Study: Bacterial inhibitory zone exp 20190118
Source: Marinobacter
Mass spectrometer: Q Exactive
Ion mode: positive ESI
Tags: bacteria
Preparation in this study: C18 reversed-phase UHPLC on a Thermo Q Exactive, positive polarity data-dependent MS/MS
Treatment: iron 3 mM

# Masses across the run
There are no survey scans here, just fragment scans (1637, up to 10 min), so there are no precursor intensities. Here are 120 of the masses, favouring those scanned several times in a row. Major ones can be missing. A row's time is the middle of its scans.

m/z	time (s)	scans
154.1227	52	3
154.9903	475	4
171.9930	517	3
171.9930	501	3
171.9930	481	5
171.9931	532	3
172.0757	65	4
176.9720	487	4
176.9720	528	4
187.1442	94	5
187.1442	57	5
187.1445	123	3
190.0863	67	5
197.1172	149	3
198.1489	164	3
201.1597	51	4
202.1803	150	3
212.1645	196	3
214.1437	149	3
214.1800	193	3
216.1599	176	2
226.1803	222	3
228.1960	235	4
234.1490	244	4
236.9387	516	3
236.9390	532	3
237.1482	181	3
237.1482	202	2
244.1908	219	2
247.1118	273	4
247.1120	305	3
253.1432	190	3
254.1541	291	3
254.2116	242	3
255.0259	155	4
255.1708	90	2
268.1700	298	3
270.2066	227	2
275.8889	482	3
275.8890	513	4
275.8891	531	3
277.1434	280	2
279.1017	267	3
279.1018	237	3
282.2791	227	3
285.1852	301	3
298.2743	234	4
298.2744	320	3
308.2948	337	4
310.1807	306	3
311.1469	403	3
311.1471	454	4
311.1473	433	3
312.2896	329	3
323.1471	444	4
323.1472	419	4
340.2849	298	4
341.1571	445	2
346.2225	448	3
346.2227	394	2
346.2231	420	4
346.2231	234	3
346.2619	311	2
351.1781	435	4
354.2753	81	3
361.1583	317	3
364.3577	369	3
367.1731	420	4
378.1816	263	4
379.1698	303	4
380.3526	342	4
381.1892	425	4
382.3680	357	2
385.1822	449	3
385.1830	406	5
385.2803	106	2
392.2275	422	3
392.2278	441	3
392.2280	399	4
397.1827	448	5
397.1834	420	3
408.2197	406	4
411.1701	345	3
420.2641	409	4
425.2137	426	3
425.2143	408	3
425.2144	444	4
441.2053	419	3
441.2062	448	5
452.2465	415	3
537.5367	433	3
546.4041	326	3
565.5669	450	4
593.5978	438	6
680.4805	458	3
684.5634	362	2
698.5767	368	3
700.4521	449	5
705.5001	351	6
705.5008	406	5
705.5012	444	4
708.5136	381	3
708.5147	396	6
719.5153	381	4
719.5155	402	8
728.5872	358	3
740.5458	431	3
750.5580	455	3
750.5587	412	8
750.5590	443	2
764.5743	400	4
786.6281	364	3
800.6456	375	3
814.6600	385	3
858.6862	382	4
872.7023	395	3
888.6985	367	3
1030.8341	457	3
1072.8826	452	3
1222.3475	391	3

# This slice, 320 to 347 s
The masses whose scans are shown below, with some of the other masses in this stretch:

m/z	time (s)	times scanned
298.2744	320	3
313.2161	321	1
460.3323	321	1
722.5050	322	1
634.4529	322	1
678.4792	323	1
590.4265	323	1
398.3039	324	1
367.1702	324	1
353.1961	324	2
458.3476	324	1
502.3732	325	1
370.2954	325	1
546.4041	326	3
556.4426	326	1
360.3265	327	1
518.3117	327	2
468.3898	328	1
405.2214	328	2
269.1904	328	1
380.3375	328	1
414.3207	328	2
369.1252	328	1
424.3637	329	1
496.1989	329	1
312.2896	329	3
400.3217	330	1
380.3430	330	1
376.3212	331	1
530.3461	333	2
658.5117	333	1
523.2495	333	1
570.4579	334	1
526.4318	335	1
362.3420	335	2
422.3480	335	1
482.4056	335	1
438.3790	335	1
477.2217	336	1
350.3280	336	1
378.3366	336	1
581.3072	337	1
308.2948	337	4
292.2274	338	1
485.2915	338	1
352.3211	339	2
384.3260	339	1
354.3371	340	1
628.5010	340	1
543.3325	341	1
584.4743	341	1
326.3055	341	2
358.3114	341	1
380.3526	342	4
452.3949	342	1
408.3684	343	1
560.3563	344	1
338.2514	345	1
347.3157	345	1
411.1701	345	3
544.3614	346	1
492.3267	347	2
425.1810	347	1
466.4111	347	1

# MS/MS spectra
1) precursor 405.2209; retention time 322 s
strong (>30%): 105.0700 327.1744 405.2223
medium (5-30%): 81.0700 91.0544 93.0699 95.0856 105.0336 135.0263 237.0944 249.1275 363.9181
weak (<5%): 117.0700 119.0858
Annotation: Best ion formula, uncertain: C22H33N2O3S+. Estimated probability 0.56.
Peaks: 405.2223 = C22H33N2O3S+ precursor; 327.1744 = C16H27N2O3S+ (loss of C6H6); 249.1275 = C10H21N2O3S+ (loss of C12H12); 237.0944 = C13H17O2S+ (loss of C9H16N2O); 135.0263 = C8H7S+; 119.0858 = C9H11+; 117.0700 = C9H9+; 105.0700 = C8H9+; 105.0336 = C7H5O+; 95.0856 = C7H11+; 93.0699 = C7H9+; 91.0544 = C7H7+; 81.0700 = C6H9+

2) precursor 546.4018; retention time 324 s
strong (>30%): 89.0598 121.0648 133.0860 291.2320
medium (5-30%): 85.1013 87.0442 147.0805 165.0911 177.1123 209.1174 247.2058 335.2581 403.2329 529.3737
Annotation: Tentatively CCCCCCCCCc1ccc(OCCOCCOCCOCCOCCOCCOCCO)cc1 or a related isomer (C29H52O8, [M+NH4]+). Estimated probability 0.52.
Peaks: 529.3737 = C29H53O8+ (loss of NH3); 403.2329 = C20H35O8+ (loss of C9H21N); 291.2320 = C19H31O2+; 247.2058 = C17H27O+; 209.1174 = C12H17O3+; 165.0911 = C10H13O2+; 147.0805 = C10H11O+; 121.0648 = C8H9O+; 87.0442 = C4H7O2+; 85.1013 = C6H13+
Structure candidates for C29H52O8 [M+NH4]+, most likely first: CCCCCCCCCc1ccc(OCCOCCOCCOCCOCCOCCOCCO)cc1 (0.22); CCCCCCC(C)(C)c1ccc(OCCOCCOCCOCCOCCOCCOCCO)cc1 (0.18); not listed (0.60)

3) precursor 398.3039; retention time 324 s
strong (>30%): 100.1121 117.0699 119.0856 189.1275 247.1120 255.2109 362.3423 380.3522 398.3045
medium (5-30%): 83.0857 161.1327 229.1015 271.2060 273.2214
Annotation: Best ion formula, uncertain: C26H40NO2+. A better scan would help confirm this. Estimated probability 0.65.
Peaks: 398.3045 = C26H40NO2+ precursor; 273.2214 = C19H29O+ (loss of C7H11NO); 271.2060 = C19H27O+ (loss of C7H13NO); 255.2109 = C19H27+ (loss of C7H13NO2); 189.1275 = C13H17O+; 161.1327 = C12H17+; 119.0856 = C9H11+; 117.0699 = C9H9+; 100.1121 = C6H14N+; 83.0857 = C6H11+

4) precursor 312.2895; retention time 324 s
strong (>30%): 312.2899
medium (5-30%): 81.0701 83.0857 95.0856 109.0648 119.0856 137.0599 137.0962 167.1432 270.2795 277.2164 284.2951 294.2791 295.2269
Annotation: Best ion formula, uncertain: C19H38NO2+. Estimated probability 0.86.
Peaks: 312.2899 = C19H38NO2+ precursor; 294.2791 = C19H36NO+ (loss of H2O); 284.2951 = C18H38NO+ (loss of CO); 270.2795 = C17H36NO+ (loss of C2H2O); 167.1432 = C11H19O+ (loss of C8H19NO); 137.0962 = C9H13O+; 119.0856 = C9H11+; 109.0648 = C7H9O+; 95.0856 = C7H11+; 83.0857 = C6H11+; 81.0701 = C6H9+

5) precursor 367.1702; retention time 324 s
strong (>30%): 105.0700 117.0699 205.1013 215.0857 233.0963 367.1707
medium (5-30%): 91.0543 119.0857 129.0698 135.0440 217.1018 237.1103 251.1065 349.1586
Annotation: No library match. Ranked ion formulas (unconfirmed): C26H23O2+ 0.60. Assuming C26H23O2+: fragments: 349.1586 C26H21O+, 251.1065 C17H15O2+, 233.0963 C17H13O+, 217.1018 C17H13+, 215.0857 C17H11+, 205.1013 C16H13+, 135.0440 C8H7O2+, 129.0698 C10H9+, 119.0857 C9H11+, 117.0699 C9H9+, 105.0700 C8H9+, 91.0543 C7H7+. Precursor loses H2O to 349.1586.

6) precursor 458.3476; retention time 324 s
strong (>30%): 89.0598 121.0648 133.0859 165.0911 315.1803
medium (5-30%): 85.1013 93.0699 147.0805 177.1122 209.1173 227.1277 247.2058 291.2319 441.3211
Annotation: Likely formula C25H44O6 ([M+NH4]+, ion C25H48NO6+). Estimated probability 1.00. Likely class: Benzene and substituted derivatives.
Peaks: 441.3211 = C25H45O6+ (loss of NH3); 315.1803 = C16H27O6+ (loss of C9H21N); 247.2058 = C17H27O+; 227.1277 = C12H19O4+; 209.1173 = C12H17O3+; 165.0911 = C10H13O2+; 147.0805 = C10H11O+; 121.0648 = C8H9O+; 93.0699 = C7H9+; 85.1013 = C6H13+
Structure candidates for C25H44O6 [M+NH4]+, most likely first: CCCCCCC(C)(C)c1ccc(OCCOCCOCCOCCOCCO)cc1 (0.28); CCCCCCCCCc1ccc(OCCOCCOCCOCCOCCO)cc1 (0.14); not listed (0.58)

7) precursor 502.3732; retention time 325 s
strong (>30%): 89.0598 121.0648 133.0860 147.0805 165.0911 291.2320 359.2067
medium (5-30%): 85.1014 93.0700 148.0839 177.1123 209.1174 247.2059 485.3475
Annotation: Likely formula C27H48O7 ([M+NH4]+, ion C27H52NO7+). Estimated probability 0.99.
Peaks: 485.3475 = C27H49O7+ (loss of NH3); 359.2067 = C18H31O7+ (loss of C9H21N); 247.2059 = C17H27O+; 209.1174 = C12H17O3+; 165.0911 = C10H13O2+; 147.0805 = C10H11O+; 121.0648 = C8H9O+; 93.0700 = C7H9+; 85.1014 = C6H13+
Structure candidates for C27H48O7 [M+NH4]+, most likely first: CCCCCCC(C)(C)c1ccc(OCCOCCOCCOCCOCCOCCO)cc1 (0.21); CCCCCCCCCc1ccc(OCCOCCOCCOCCOCCOCCO)cc1 (0.14); not listed (0.65)

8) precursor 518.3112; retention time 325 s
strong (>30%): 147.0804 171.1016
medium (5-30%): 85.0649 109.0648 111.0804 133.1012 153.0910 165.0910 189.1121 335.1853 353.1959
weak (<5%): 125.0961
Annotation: Likely formula C29H40O7 ([M+NH4]+, ion C29H44NO7+). Estimated probability 0.95.
Peaks: 353.1959 = C19H29O6+ (loss of C10H15NO); 335.1853 = C19H27O5+ (loss of C10H17NO2); 189.1121 = C9H17O4+; 171.1016 = C9H15O3+; 165.0910 = C10H13O2+; 153.0910 = C9H13O2+; 147.0804 = C10H11O+; 133.1012 = C10H13+; 125.0961 = C8H13O+; 111.0804 = C7H11O+; 109.0648 = C7H9O+; 85.0649 = C5H9O+

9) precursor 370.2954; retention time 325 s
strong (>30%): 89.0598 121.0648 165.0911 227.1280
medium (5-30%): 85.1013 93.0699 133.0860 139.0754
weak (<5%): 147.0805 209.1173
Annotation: Likely formula C21H36O4 ([M+NH4]+, ion C21H40NO4+). Estimated probability 0.99.
Peaks: 227.1280 = C12H19O4+ (loss of C9H21N); 165.0911 = C10H13O2+; 147.0805 = C10H11O+; 139.0754 = C8H11O2+; 121.0648 = C8H9O+; 93.0699 = C7H9+; 85.1013 = C6H13+
Structure candidates for C21H36O4 [M+NH4]+, most likely first: CCCCCCC(C)(C)c1ccc(OCCOCCOCCO)cc1 (0.29); not listed (0.71)

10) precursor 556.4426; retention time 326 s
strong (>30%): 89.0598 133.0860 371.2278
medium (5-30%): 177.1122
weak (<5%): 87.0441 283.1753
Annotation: Likely Octaethylene glycol monododecyl ether, CCCCCCCCCCCCOCCOCCOCCOCCOCCOCCOCCOCCO or a close isomer (C28H58O9, [M+NH4]+). Estimated probability 0.74.
Peaks: 371.2278 = C16H35O9+ (loss of C12H27N); 283.1753 = C12H27O7+; 177.1122 = C8H17O4+; 133.0860 = C6H13O3+; 89.0598 = C4H9O2+; 87.0441 = C4H7O2+

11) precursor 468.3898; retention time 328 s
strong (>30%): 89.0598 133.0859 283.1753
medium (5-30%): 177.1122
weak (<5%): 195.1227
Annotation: Likely formula C24H50O7 ([M+NH4]+, ion C24H54NO7+). Estimated probability 0.84.
Peaks: 283.1753 = C12H27O7+ (loss of C12H27N); 195.1227 = C8H19O5+
Structure candidates for C24H50O7 [M+NH4]+, most likely first: Hexaethylene glycol monododecyl ether, CCCCCCCCCCCCOCCOCCOCCOCCOCCOCCO (0.38); CCCCCCCCCCC(C)OCCOCCOCCOCCOCCOCCO (in silico) (0.05); not listed (0.57)

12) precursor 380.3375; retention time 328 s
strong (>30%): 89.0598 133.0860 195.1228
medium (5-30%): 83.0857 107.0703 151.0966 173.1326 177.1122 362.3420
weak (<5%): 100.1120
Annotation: Tentatively 3,6,9,12-Tetraoxatetracosan-1-ol, CCCCCCCCCCCCOCCOCCOCCOCCO or a related isomer (C20H42O5, [M+NH4]+). Estimated probability 0.68. Likely class: Organooxygen compounds.
Peaks: 195.1228 = C8H19O5+ (loss of C12H27N); 173.1326 = C13H17+; 151.0966 = C6H15O4+; 107.0703 = C4H11O3+; 83.0857 = C6H11+

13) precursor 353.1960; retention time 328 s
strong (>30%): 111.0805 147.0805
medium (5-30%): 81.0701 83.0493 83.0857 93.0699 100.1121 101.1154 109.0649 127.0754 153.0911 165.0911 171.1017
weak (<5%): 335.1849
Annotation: Likely formula C19H28O6 ([M+H]+, ion C19H29O6+). Estimated probability 0.86.
Peaks: 335.1849 = C19H27O5+ (loss of H2O); 171.1017 = C9H15O3+ (loss of C10H14O3); 165.0911 = C10H13O2+ (loss of C9H16O4); 153.0911 = C9H13O2+; 147.0805 = C10H11O+; 127.0754 = C7H11O2+; 111.0805 = C7H11O+; 109.0649 = C7H9O+; 93.0699 = C7H9+; 83.0857 = C6H11+; 83.0493 = C5H7O+; 81.0701 = C6H9+

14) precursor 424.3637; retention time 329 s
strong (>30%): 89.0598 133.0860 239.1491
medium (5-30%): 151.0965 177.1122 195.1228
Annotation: Likely Laureth-5, CCCCCCCCCCCCOCCOCCOCCOCCOCCO or a close isomer (C22H46O6, [M+NH4]+). Estimated probability 0.80. Likely class: Organooxygen compounds.
Peaks: 239.1491 = C10H23O6+ (loss of C12H27N); 195.1228 = C8H19O5+; 151.0965 = C6H15O4+

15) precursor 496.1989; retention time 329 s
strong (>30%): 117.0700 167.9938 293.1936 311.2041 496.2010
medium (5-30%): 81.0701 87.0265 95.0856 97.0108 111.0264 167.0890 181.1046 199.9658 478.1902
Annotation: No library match. Ranked ion formulas (unconfirmed): C24H34NO8S+ 0.66. The first would be C24H33NO8S as [M+H]+. Assuming C24H34NO8S+: fragments: 478.1902 C24H32NO7S+, 311.2041 C18H31O2S+, 293.1936 C18H29OS+, 181.1046 C11H17S+, 167.0890 C10H15S+, 117.0700 C9H9+, 111.0264 C6H7S+, 97.0108 C5H5S+, 95.0856 C7H11+, 87.0265 C4H7S+, 81.0701 C6H9+. Precursor loses H2O to 478.1902.

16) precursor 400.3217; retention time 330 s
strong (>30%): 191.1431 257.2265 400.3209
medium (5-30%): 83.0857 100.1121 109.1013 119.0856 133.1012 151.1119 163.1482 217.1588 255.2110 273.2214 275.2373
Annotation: Tentatively CC12CCC3C(CCC4C(C)(C(=O)NC5CCCCC5)CCCC34C)(CC1=O)C2 or a related isomer (C26H41NO2, [M+H]+). Estimated probability 0.52.
Peaks: 400.3209 = C26H42NO2+ precursor; 275.2373 = C19H31O+ (loss of C7H11NO); 273.2214 = C19H29O+ (loss of C7H13NO); 257.2265 = C19H29+ (loss of C7H13NO2); 255.2110 = C19H27+ (loss of C7H15NO2); 217.1588 = C15H21O+ (loss of C11H21NO); 191.1431 = C13H19O+; 163.1482 = C12H19+; 151.1119 = C10H15O+; 133.1012 = C10H13+; 119.0856 = C9H11+; 109.1013 = C8H13+; 100.1121 = C6H14N+; 83.0857 = C6H11+
Structure candidates for C26H41NO2 [M+H]+, most likely first: CC12CCC3C(CCC4C(C)(C(=O)NC5CCCCC5)CCCC34C)(CC1=O)C2 (0.23); not listed (0.77)

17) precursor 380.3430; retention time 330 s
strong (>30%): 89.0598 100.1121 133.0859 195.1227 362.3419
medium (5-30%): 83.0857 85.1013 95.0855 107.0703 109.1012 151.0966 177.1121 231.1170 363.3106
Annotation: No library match. No formula scored well. Small ions: 109.1012 C8H13+, 107.0703 C4H11O3+, 100.1121 C6H14N+, 95.0855 C7H11+, 89.0598 C4H9O2+, 85.1013 C6H13+, 83.0857 C6H11+.

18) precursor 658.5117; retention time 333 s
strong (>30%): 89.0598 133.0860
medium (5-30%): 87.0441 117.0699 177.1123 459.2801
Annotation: Likely formula C33H68O11 ([M+NH4]+, ion C33H72NO11+). Estimated probability 0.76.
Peaks: 459.2801 = C20H43O11+ (loss of C13H29N); 177.1123 = C8H17O4+; 133.0860 = C6H13O3+; 117.0699 = C9H9+; 89.0598 = C4H9O2+; 87.0441 = C4H7O2+
Structure candidates for C33H68O11 [M+NH4]+, most likely first: C13-Alcohol-10-ethoxylate, CCCCCCCCCCCCCOCCOCCOCCOCCOCCOCCOCCOCCOCCOCCO (0.23); CCCCCCCCCCCC(C)OCCOCCOCCOCCOCCOCCOCCOCCOCCOCCO (0.20); CC(C)CCCCCCCCCCOCCOCCOCCOCCOCCOCCOCCOCCOCCOCCO (0.05); not listed (0.52)

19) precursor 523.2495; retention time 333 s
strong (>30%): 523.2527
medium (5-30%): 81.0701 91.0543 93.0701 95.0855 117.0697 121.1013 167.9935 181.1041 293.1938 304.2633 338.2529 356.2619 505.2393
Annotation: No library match. No formula scored well. Precursor loses H2O to 505.2393. Small ions: 121.1013 C9H13+, 117.0697 C9H9+, 95.0855 C7H11+, 93.0701 C7H9+, 91.0543 C7H7+, 81.0701 C6H9+.

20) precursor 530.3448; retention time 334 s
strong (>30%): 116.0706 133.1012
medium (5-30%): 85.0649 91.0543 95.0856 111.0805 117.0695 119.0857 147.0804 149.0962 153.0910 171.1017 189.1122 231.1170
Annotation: Ion formula C31H48NO6+; adduct and structure open. A better scan would help confirm this. Estimated probability 0.92.
Peaks: 231.1170 = C18H15+; 189.1122 = C9H17O4+; 171.1017 = C9H15O3+; 153.0910 = C9H13O2+; 149.0962 = C10H13O+; 147.0804 = C10H11O+; 133.1012 = C10H13+; 119.0857 = C9H11+; 117.0695 = C9H9+; 111.0805 = C7H11O+; 95.0856 = C7H11+; 91.0543 = C7H7+; 85.0649 = C5H9O+

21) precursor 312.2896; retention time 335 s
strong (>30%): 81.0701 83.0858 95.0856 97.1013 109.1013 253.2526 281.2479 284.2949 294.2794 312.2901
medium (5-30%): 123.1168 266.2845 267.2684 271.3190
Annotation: Likely formula C19H37NO2 ([M+H]+, ion C19H38NO2+). Estimated probability 0.91.
Peaks: 312.2901 = C19H38NO2+ precursor; 294.2794 = C19H36NO+ (loss of H2O); 284.2949 = C18H38NO+ (loss of CO); 281.2479 = C18H33O2+ (loss of CH5N); 267.2684 = C18H35O+ (loss of CH3NO); 266.2845 = C18H36N+ (loss of CH2O2); 253.2526 = C17H33O+ (loss of C2H5NO); 123.1168 = C9H15+ (loss of C10H23NO2); 109.1013 = C8H13+; 97.1013 = C7H13+; 95.0856 = C7H11+; 83.0858 = C6H11+; 81.0701 = C6H9+

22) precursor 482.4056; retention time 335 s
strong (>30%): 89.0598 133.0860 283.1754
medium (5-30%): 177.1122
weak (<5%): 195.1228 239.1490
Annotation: Likely formula C25H52O7 ([M+NH4]+, ion C25H56NO7+). Estimated probability 0.89.
Peaks: 283.1754 = C12H27O7+ (loss of C13H29N); 239.1490 = C10H23O6+; 195.1228 = C8H19O5+
Structure candidates for C25H52O7 [M+NH4]+, most likely first: CCCCCCCCCCCCCOCCOCCOCCOCCOCCOCCO (0.27); CCCCCCCCCCCC(C)OCCOCCOCCOCCOCCOCCO (in silico) (0.08); not listed (0.65)

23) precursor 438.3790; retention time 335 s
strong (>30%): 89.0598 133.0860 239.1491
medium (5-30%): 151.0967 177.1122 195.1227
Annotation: Likely formula C23H48O6 ([M+NH4]+, ion C23H52NO6+). Estimated probability 0.89. Likely class: Organooxygen compounds.
Peaks: 239.1491 = C10H23O6+ (loss of C13H29N); 195.1227 = C8H19O5+; 151.0967 = C6H15O4+
Structure candidates for C23H48O6 [M+NH4]+, most likely first: 2-[2-[2-[2-(2-tridecoxyethoxy)ethoxy]ethoxy]ethoxy]ethanol, CCCCCCCCCCCCCOCCOCCOCCOCCOCCO (0.20); CCCCCCCCCCCC(C)OCCOCCOCCOCCOCCO (in silico) (0.11); not listed (0.69)

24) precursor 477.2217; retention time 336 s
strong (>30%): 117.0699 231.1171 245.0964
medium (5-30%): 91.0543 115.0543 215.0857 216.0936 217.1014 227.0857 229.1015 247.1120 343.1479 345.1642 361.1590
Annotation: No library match. Ranked ion formulas (unconfirmed): C36H29O+ 0.24. Small ions: 117.0699 C9H9+, 115.0543 C9H7+, 91.0543 C7H7+.

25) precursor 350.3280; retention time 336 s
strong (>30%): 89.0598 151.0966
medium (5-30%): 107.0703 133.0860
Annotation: Tentatively 2-[2-(2-tridecoxyethoxy)ethoxy]ethanol, CCCCCCCCCCCCCOCCOCCOCCO or a related isomer (C19H40O4, [M+NH4]+). Estimated probability 0.50.
Peaks: 151.0966 = C6H15O4+ (loss of C13H29N); 107.0703 = C4H11O3+

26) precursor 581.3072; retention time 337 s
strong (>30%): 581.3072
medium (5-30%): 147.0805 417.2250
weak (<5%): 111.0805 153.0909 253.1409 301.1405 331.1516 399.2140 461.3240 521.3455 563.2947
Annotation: Best ion formula, uncertain: C29H45N2O10+. Estimated probability 0.51.
Peaks: 581.3072 = C29H45N2O10+ precursor; 563.2947 = C29H43N2O9+ (loss of H2O); 417.2250 = C19H33N2O8+ (loss of C10H12O2); 399.2140 = C19H31N2O7+ (loss of C10H14O3); 331.1516 = C14H23N2O7+; 301.1405 = C13H21N2O6+; 253.1409 = C9H21N2O6+; 153.0909 = C9H13O2+; 147.0805 = C10H11O+; 111.0805 = C7H11O+

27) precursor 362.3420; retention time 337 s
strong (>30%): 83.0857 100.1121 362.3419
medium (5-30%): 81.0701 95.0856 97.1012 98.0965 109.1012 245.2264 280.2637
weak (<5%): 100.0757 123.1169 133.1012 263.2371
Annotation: Ion formula C24H44NO+; adduct and structure open. Estimated probability 1.00.
Peaks: 362.3419 = C24H44NO+ precursor; 280.2637 = C18H34NO+ (loss of C6H10); 263.2371 = C18H31O+ (loss of C6H13N); 245.2264 = C18H29+ (loss of C6H15NO); 133.1012 = C10H13+; 123.1169 = C9H15+; 109.1012 = C8H13+; 100.1121 = C6H14N+; 100.0757 = C5H10NO+; 98.0965 = C6H12N+; 97.1012 = C7H13+; 95.0856 = C7H11+; 83.0857 = C6H11+; 81.0701 = C6H9+

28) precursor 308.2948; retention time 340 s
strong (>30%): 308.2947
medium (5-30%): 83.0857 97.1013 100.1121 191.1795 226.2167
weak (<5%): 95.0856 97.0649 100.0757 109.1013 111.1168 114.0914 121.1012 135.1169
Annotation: Ion formula C20H38NO+; adduct and structure open. Estimated probability 1.00.
Peaks: 308.2947 = C20H38NO+ precursor; 226.2167 = C14H28NO+ (loss of C6H10); 191.1795 = C14H23+ (loss of C6H15NO); 135.1169 = C10H15+ (loss of C10H23NO); 121.1012 = C9H13+ (loss of C11H25NO); 114.0914 = C6H12NO+ (loss of C14H26); 111.1168 = C8H15+ (loss of C12H23NO); 109.1013 = C8H13+ (loss of C12H25NO); 100.1121 = C6H14N+; 100.0757 = C5H10NO+; 97.1013 = C7H13+; 97.0649 = C6H9O+; 95.0856 = C7H11+; 83.0857 = C6H11+

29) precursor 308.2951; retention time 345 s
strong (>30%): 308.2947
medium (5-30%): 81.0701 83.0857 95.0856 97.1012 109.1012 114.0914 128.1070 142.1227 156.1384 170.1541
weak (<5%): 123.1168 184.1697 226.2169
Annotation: Ion formula C20H38NO+; adduct and structure open. Estimated probability 0.99.
Peaks: 308.2947 = C20H38NO+ precursor; 226.2169 = C14H28NO+ (loss of C6H10); 184.1697 = C11H22NO+ (loss of C9H16); 170.1541 = C10H20NO+ (loss of C10H18); 156.1384 = C9H18NO+ (loss of C11H20); 142.1227 = C8H16NO+ (loss of C12H22); 128.1070 = C7H14NO+ (loss of C13H24); 123.1168 = C9H15+ (loss of C11H23NO); 114.0914 = C6H12NO+ (loss of C14H26); 109.1012 = C8H13+ (loss of C12H25NO); 97.1012 = C7H13+; 95.0856 = C7H11+; 83.0857 = C6H11+; 81.0701 = C6H9+

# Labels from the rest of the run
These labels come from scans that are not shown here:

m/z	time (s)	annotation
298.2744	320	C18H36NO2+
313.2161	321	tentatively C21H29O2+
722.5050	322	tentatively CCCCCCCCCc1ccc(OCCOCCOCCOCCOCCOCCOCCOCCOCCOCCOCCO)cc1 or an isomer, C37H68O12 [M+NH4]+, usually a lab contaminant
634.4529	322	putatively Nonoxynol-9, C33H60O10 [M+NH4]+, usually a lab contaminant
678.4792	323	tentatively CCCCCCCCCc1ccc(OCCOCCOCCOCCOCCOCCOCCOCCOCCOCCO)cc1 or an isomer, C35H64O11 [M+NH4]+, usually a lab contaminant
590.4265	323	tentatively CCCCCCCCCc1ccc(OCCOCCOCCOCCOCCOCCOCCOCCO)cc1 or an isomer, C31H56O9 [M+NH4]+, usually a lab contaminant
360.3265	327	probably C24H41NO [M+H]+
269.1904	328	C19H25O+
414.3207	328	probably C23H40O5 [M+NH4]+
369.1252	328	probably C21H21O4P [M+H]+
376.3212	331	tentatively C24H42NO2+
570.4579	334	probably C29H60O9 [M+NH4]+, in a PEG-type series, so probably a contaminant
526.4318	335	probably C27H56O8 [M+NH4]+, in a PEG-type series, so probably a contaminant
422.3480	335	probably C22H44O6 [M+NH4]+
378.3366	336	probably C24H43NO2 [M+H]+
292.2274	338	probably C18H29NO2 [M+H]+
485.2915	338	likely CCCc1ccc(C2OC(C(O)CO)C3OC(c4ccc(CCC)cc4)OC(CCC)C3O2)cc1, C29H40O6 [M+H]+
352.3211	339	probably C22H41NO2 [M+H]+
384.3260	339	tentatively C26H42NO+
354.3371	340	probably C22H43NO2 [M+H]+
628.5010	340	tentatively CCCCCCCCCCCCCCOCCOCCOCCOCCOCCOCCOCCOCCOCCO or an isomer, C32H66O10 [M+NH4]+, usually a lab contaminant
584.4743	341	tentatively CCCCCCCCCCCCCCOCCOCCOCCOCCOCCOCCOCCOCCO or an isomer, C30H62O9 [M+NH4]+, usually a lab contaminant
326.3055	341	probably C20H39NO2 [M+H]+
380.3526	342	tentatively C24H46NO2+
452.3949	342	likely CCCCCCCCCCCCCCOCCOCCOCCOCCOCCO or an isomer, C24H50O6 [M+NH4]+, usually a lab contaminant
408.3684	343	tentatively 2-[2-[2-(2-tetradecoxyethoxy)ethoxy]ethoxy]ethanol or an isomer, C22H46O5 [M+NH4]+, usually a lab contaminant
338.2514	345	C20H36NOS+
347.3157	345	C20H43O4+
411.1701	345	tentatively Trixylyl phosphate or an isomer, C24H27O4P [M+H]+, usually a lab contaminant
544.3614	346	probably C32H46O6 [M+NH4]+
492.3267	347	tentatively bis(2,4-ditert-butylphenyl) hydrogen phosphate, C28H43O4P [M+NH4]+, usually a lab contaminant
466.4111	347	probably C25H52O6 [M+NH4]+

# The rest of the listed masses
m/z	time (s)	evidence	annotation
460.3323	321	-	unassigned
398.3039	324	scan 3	tentatively C26H40NO2+
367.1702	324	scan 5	unassigned
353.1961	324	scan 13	probably C19H28O6 [M+H]+
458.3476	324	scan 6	probably C25H44O6 [M+NH4]+
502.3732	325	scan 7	probably C27H48O7 [M+NH4]+
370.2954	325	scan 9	probably C21H36O4 [M+NH4]+
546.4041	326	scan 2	tentatively CCCCCCCCCc1ccc(OCCOCCOCCOCCOCCOCCOCCO)cc1 or an isomer, C29H52O8 [M+NH4]+, usually a lab contaminant
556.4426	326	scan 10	likely Octaethylene glycol monododecyl ether or an isomer, C28H58O9 [M+NH4]+, usually a lab contaminant
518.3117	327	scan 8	probably C29H40O7 [M+NH4]+
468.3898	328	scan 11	probably C24H50O7 [M+NH4]+, in a PEG-type series, so probably a contaminant
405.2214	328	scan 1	tentatively C22H33N2O3S+
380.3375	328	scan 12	tentatively 3,6,9,12-Tetraoxatetracosan-1-ol or an isomer, C20H42O5 [M+NH4]+, usually a lab contaminant
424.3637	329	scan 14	likely Laureth-5 or an isomer, C22H46O6 [M+NH4]+, usually a lab contaminant
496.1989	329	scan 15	unassigned
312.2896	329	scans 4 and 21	probably C19H37NO2 [M+H]+
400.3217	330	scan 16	tentatively CC12CCC3C(CCC4C(C)(C(=O)NC5CCCCC5)CCCC34C)(CC1=O)C2 or an isomer, C26H41NO2 [M+H]+
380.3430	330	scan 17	unassigned
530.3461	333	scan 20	probably C31H48NO6+
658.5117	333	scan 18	probably C33H68O11 [M+NH4]+
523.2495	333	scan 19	unassigned
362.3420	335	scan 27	C24H44NO+
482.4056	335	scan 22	probably C25H52O7 [M+NH4]+, in a PEG-type series, so probably a contaminant
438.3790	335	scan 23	probably C23H48O6 [M+NH4]+, in a PEG-type series, so probably a contaminant
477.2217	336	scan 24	unassigned
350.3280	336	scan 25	tentatively 2-[2-(2-tridecoxyethoxy)ethoxy]ethanol or an isomer, C19H40O4 [M+NH4]+, usually a lab contaminant
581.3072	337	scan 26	tentatively C29H45N2O10+
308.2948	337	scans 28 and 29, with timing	probably [M+H-H2O]+ of the molecule that gives 326.3055 (C20H39NO2)
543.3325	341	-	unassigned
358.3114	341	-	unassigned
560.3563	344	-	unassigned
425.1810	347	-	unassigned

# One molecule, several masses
- At 341 s, 2 masses probably come from one molecule, C20H39NO2: 326.3055 [M+H]+ and 308.2948 [M+H-H2O]+.